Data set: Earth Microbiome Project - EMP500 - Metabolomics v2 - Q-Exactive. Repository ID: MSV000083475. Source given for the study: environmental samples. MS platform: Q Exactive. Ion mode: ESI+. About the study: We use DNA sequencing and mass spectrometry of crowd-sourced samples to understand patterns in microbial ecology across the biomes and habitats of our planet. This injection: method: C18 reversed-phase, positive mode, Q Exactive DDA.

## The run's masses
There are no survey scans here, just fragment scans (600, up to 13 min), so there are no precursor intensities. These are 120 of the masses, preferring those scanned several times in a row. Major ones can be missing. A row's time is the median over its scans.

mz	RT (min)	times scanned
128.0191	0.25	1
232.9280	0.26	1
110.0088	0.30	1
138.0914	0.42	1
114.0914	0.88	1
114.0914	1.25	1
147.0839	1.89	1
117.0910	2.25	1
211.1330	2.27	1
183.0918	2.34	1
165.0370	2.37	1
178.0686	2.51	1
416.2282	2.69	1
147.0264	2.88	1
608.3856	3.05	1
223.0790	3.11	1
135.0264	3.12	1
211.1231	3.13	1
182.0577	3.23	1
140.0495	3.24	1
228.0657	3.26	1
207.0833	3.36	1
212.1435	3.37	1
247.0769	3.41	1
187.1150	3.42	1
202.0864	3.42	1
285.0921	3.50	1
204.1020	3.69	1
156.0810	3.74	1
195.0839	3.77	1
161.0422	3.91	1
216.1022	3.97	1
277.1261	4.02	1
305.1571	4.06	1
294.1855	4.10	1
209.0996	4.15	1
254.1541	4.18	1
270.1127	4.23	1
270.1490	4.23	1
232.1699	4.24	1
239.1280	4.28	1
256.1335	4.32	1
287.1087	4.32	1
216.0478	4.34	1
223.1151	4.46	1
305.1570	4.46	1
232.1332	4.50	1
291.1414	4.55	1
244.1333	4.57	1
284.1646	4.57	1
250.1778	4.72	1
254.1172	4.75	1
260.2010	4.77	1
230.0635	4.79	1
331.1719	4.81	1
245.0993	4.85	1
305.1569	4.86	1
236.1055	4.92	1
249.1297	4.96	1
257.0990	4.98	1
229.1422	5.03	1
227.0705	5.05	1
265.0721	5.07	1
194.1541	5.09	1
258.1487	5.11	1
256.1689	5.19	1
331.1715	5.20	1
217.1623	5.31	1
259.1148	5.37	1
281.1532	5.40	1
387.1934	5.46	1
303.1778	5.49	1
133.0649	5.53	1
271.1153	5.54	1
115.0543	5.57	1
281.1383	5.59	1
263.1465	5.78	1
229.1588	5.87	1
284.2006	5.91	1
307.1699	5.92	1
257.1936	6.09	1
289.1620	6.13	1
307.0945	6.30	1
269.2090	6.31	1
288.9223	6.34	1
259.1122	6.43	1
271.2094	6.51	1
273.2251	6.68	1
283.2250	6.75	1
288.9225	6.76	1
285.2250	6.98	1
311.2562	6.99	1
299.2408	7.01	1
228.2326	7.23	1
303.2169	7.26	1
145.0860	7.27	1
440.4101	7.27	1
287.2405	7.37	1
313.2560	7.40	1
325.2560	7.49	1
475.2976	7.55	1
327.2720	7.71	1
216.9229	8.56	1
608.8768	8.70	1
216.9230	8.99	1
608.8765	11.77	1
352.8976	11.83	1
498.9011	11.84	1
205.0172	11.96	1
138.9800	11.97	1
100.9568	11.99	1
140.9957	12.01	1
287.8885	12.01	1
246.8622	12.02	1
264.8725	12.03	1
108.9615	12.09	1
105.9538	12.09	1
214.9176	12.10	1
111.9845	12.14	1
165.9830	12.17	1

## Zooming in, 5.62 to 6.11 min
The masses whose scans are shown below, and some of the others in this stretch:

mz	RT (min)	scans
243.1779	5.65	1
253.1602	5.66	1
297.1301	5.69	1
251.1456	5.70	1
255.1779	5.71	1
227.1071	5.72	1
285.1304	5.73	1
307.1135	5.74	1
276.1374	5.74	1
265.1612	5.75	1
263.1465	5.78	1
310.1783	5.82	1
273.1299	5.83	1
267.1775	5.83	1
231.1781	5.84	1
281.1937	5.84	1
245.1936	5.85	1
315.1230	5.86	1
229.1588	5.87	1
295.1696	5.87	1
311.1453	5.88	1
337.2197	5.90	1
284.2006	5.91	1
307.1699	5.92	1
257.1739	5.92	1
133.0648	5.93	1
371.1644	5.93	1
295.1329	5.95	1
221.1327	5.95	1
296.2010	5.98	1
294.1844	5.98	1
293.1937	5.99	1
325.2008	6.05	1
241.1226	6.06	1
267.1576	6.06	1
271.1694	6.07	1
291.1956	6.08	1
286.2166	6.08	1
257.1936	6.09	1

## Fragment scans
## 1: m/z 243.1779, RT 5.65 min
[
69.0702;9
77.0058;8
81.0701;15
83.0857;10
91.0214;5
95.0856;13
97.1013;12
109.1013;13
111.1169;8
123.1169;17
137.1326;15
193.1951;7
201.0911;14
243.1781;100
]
Peaks explained: 137.1326 C10H17+, 123.1169 C9H15+, 109.1013 C8H13+, 97.1013 C7H13+, 95.0856 C7H11+, 81.0701 C6H9+. Ion C14H27OS+, likely [M+H]+ of C14H26OS; structure open.

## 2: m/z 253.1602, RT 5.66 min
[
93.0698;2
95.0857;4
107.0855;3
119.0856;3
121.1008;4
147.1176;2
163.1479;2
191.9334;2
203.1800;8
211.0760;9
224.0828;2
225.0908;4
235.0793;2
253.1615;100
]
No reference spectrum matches. Formula: undetermined. Low-mass fragments fit 121.1008 C9H13+, 119.0856 C9H11+, 107.0855 C8H11+, 95.0857 C7H11+, 93.0698 C7H9+.

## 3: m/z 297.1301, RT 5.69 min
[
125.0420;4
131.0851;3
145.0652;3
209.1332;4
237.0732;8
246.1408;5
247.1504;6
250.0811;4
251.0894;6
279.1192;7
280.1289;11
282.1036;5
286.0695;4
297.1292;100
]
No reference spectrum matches. Formula: undetermined. Neutral losses: H2O to 279.1192, C2H6O to 251.0894.

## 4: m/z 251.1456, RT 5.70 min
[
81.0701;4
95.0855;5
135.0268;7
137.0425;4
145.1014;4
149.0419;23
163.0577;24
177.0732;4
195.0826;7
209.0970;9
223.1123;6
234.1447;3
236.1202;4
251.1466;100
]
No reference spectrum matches. Formula: undetermined. Neutral losses: C4H8 to 195.0826. Low-mass fragments fit 145.1014 C11H13+, 95.0855 C7H11+, 81.0701 C6H9+.

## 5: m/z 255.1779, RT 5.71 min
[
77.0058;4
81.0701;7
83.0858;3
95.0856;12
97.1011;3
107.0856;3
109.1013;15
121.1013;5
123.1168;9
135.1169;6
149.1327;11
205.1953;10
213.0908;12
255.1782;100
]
Tentative composition C15H27OS+.

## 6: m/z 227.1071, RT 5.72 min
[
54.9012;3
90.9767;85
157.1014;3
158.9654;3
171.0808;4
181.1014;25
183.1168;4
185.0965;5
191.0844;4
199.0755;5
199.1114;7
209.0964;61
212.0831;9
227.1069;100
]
Fragment formulas: 209.0964 C15H13O+, 199.1114 C14H15O+, 181.1014 C14H13+. Composition C15H15O2+; not identified further.

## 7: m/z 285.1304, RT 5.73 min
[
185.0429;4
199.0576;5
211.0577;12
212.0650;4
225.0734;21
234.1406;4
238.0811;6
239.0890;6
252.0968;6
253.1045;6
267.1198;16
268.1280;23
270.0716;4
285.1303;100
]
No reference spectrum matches. Candidate ion formulas, none certain: C18H21OS+, score 0.15. Neutral losses: H2O to 267.1198, CH4O to 253.1045, C2H6O to 239.0890.

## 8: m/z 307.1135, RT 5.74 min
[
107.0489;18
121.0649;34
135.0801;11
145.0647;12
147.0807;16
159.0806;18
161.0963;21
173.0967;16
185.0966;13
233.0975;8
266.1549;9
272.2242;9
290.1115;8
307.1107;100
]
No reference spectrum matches. Formula: undetermined. Low-mass fragments fit 145.0647 C10H9O+, 121.0649 C8H9O+, 107.0489 C7H7O+.

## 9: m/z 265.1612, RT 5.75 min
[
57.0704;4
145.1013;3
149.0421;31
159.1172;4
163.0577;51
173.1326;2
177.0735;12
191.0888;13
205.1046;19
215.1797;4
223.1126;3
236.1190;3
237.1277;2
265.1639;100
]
Tentative composition C16H25OS+.

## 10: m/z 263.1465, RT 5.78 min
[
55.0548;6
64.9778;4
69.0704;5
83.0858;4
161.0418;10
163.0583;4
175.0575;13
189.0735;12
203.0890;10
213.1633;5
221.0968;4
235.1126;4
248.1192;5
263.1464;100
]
Fragment formulas: 189.0735 C12H13S+, 175.0575 C11H11S+. Composition C16H23OS+; not identified further.

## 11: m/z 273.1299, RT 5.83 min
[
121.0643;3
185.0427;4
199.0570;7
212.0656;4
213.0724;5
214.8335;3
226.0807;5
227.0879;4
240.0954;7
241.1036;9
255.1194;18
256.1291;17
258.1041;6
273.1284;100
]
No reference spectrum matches. Formula: undetermined. Neutral losses: H2O to 255.1194, CH4O to 241.1036, C2H6O to 227.0879.

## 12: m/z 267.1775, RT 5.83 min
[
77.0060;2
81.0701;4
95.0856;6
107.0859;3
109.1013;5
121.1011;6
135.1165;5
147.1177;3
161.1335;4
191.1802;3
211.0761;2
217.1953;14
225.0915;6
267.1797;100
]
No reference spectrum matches. Formula: undetermined. Low-mass fragments fit 135.1165 C10H15+, 121.1011 C9H13+, 109.1013 C8H13+, 95.0856 C7H11+, 81.0701 C6H9+.

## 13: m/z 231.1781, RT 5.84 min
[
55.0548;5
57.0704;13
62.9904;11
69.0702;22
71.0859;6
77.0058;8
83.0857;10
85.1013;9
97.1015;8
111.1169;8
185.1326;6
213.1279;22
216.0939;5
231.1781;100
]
Ion C13H27OS+, likely [M+H]+ of C13H26OS; structure open.
Chance of each structure for C13H26OS [M+H]+:
- 1-sulfinyltridecane, CCCCCCCCCCCCC=S=O (0.10)
- other (0.90)

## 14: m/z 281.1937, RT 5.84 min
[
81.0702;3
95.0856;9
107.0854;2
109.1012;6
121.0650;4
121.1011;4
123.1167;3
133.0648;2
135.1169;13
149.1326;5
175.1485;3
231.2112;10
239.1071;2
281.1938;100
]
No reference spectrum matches. Candidate ion formulas, none certain: C17H29OS+, score 0.56. Low-mass fragments fit 149.1326 C11H17+, 135.1169 C10H15+, 121.1011 C9H13+, 109.1012 C8H13+, 95.0856 C7H11+.

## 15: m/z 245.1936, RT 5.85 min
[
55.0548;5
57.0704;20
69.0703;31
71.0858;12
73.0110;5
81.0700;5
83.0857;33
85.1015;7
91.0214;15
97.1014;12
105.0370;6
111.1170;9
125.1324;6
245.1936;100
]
Ion C14H29OS+, likely [M+H]+ of C14H28OS; structure open.

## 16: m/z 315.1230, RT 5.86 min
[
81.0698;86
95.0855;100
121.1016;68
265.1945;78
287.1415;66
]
Assigned ions: 121.1016 C9H13+, 95.0855 C7H11+, 81.0698 C6H9+. Tentative composition C18H19O5+.

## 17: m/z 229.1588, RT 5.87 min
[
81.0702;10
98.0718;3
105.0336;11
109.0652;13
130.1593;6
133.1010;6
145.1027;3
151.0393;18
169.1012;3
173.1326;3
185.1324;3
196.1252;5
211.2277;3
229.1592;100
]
Tentative composition C16H21O+.

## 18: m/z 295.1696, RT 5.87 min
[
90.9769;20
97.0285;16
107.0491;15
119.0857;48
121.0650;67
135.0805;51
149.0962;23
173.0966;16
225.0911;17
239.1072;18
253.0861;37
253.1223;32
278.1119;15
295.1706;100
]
Assigned product ions: 253.1223 C17H17O2+, 135.0805 C9H11O+, 121.0650 C8H9O+, 119.0857 C9H11+. Composition C20H23O2+; not identified further.
Chance of each structure for C20H22O2 [M+H]+:
- CC1(C)c2ccc(O)cc2C2C1c1cc(O)ccc1C2(C)C (0.20)
- other (0.80)

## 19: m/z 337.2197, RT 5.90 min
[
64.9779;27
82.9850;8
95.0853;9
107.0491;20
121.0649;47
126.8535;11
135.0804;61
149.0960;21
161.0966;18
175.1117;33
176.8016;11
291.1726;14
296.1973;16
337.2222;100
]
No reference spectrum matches. Candidate ion formulas, none certain: C20H33O2S+, score 0.77. Low-mass fragments fit 149.0960 C10H13O+, 135.0804 C9H11O+, 121.0649 C8H9O+, 107.0491 C7H7O+, 95.0853 C7H11+.

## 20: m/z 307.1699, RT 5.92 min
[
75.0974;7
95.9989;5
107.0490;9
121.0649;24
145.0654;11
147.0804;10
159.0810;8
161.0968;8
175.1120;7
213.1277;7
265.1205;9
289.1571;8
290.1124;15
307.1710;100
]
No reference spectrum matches. Formula: undetermined. Low-mass fragments fit 121.0649 C8H9O+, 107.0490 C7H7O+.

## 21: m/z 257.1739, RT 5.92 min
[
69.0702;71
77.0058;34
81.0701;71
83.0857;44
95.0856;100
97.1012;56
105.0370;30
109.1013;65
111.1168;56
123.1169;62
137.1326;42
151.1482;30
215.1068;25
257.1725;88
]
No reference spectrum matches. Formula: undetermined. Neutral losses: C6H10O4 to 111.1168. Low-mass fragments fit 123.1169 C9H15+, 109.1013 C8H13+, 95.0856 C7H11+, 81.0701 C6H9+, 69.0702 C5H9+.

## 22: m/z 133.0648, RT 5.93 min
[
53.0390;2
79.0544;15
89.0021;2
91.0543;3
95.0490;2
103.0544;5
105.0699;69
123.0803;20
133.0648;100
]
Fragments: 105.0699 C8H9+, 79.0544 C6H7+. Composition C9H9O+; not identified further. Class: Benzene and substituted derivatives.

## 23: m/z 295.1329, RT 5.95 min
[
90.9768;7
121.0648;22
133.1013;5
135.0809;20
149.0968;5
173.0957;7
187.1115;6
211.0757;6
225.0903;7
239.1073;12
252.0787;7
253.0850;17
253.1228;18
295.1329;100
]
Fragment formulas: 253.1228 C17H17O2+, 135.0809 C9H11O+, 121.0648 C8H9O+. Composition C19H19O3+; not identified further.

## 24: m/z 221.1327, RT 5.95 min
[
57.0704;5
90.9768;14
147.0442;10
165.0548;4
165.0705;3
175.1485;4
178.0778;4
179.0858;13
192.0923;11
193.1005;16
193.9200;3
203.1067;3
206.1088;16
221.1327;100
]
Composition C17H17+; not identified further. This ion alone may not settle the call.

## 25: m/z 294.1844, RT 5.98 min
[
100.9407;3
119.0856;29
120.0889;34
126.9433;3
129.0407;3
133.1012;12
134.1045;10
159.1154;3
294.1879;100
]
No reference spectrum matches. Formula: undetermined. Low-mass fragments fit 133.1012 C10H13+, 119.0856 C9H11+.

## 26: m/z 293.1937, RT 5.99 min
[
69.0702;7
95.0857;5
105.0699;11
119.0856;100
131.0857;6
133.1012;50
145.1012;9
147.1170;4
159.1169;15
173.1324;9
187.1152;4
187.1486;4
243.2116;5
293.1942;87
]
Tentative composition C18H29OS+.

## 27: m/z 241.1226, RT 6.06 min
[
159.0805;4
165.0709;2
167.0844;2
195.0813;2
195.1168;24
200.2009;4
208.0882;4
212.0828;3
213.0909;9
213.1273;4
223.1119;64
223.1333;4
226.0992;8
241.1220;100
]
Fragment formulas: 223.1119 C16H15O+, 213.1273 C15H17O+, 213.0909 C14H13O2+, 195.1168 C15H15+. Ion C16H17O2+, likely [M+H]+ of C16H16O2; structure open.
Chance of each structure for C16H16O2 [M+H]+:
- 3,6,9-trimethyl-5,6-dihydro-4H-phenalene-1,2-dione, CC1=C2CCC(C)c3ccc(C)c(c32)C(=O)C1=O (0.31)
- 2,3-dimethyl-5,6,7,8-tetrahydroanthracene-1,4-dione, CC1=C(C)C(=O)c2cc3c(cc2C1=O)CCCC3 (0.15)
- 6-ethyl-1,2,3,4-tetrahydroanthracene-9,10-dione, CCc1ccc2c(c1)C(=O)C1=C(CCCC1)C2=O (0.06)
- 8,8-dimethyl-6,7-dihydro-5H-phenanthrene-3,4-dione, CC1(C)CCCc2c1ccc1c2C(=O)C(=O)C=C1 (0.03)
- other (0.45)

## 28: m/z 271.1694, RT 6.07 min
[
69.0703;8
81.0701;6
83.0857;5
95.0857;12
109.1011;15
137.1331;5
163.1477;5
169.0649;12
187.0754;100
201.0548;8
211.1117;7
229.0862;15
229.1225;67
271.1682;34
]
Fragment formulas: 229.1225 C15H17O2+, 187.0754 C12H11O2+, 169.0649 C12H9O+, 109.1011 C8H13+, 95.0857 C7H11+, 69.0703 C5H9+. Ion C18H23O2+, likely [M+H]+ of C18H22O2; structure open.
Chance of each structure for C18H22O2 [M+H]+:
- Tetrahydromagnolol, CCCc1ccc(O)c(-c2cc(CCC)ccc2O)c1 (0.10)
- 2-(2-hydroxy-4-propan-2-ylphenyl)-5-propan-2-ylphenol, CC(C)c1ccc(-c2ccc(C(C)C)cc2O)c(O)c1 (0.09)
- 4-(4-hydroxyphenyl)-2,6-di(propan-2-yl)phenol, CC(C)c1cc(-c2ccc(O)cc2)cc(C(C)C)c1O (0.08)
- 4-(4-hydroxy-3-propan-2-ylphenyl)-2-propan-2-ylphenol, CC(C)c1cc(-c2ccc(O)c(C(C)C)c2)ccc1O (0.05)
- 4-(4-hydroxy-2-propan-2-ylphenyl)-3-propan-2-ylphenol, CC(C)c1cc(O)ccc1-c1ccc(O)cc1C(C)C (0.04)
- other (0.64)

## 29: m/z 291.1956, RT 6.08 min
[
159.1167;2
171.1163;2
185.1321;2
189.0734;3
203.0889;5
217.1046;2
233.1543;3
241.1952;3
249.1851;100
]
Composition C18H27O3+; not identified further.

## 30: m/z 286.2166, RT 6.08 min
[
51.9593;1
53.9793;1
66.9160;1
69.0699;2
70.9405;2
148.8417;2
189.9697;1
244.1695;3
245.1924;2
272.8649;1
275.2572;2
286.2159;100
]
Tentative composition C19H28NO+.

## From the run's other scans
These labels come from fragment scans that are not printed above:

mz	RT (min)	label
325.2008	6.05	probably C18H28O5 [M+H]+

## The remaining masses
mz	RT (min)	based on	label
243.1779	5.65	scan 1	probably C14H26OS [M+H]+
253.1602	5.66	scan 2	unknown
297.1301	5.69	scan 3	unknown
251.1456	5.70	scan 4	unknown
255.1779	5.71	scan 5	tentatively C15H27OS+
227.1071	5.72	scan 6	C15H15O2+
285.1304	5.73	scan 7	unknown
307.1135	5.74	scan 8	unknown
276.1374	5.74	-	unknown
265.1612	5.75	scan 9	tentatively C16H25OS+
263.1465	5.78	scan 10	C16H23OS+
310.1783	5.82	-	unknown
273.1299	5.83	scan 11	unknown
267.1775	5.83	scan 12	unknown
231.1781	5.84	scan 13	probably C13H26OS [M+H]+
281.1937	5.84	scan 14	unknown
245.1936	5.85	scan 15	probably C14H28OS [M+H]+
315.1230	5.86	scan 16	tentatively C18H19O5+
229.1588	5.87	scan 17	tentatively C16H21O+
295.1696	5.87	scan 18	C20H23O2+
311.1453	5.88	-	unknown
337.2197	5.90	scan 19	unknown
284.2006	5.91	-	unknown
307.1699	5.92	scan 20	unknown
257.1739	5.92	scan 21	unknown
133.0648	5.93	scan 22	C9H9O+
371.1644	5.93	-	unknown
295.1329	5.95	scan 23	C19H19O3+
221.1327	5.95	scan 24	probably C17H17+
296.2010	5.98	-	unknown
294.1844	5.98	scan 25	unknown
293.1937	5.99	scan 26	tentatively C18H29OS+
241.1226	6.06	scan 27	probably C16H16O2 [M+H]+
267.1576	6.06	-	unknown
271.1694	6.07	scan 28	probably C18H22O2 [M+H]+
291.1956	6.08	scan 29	C18H27O3+
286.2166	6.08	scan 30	tentatively C19H28NO+
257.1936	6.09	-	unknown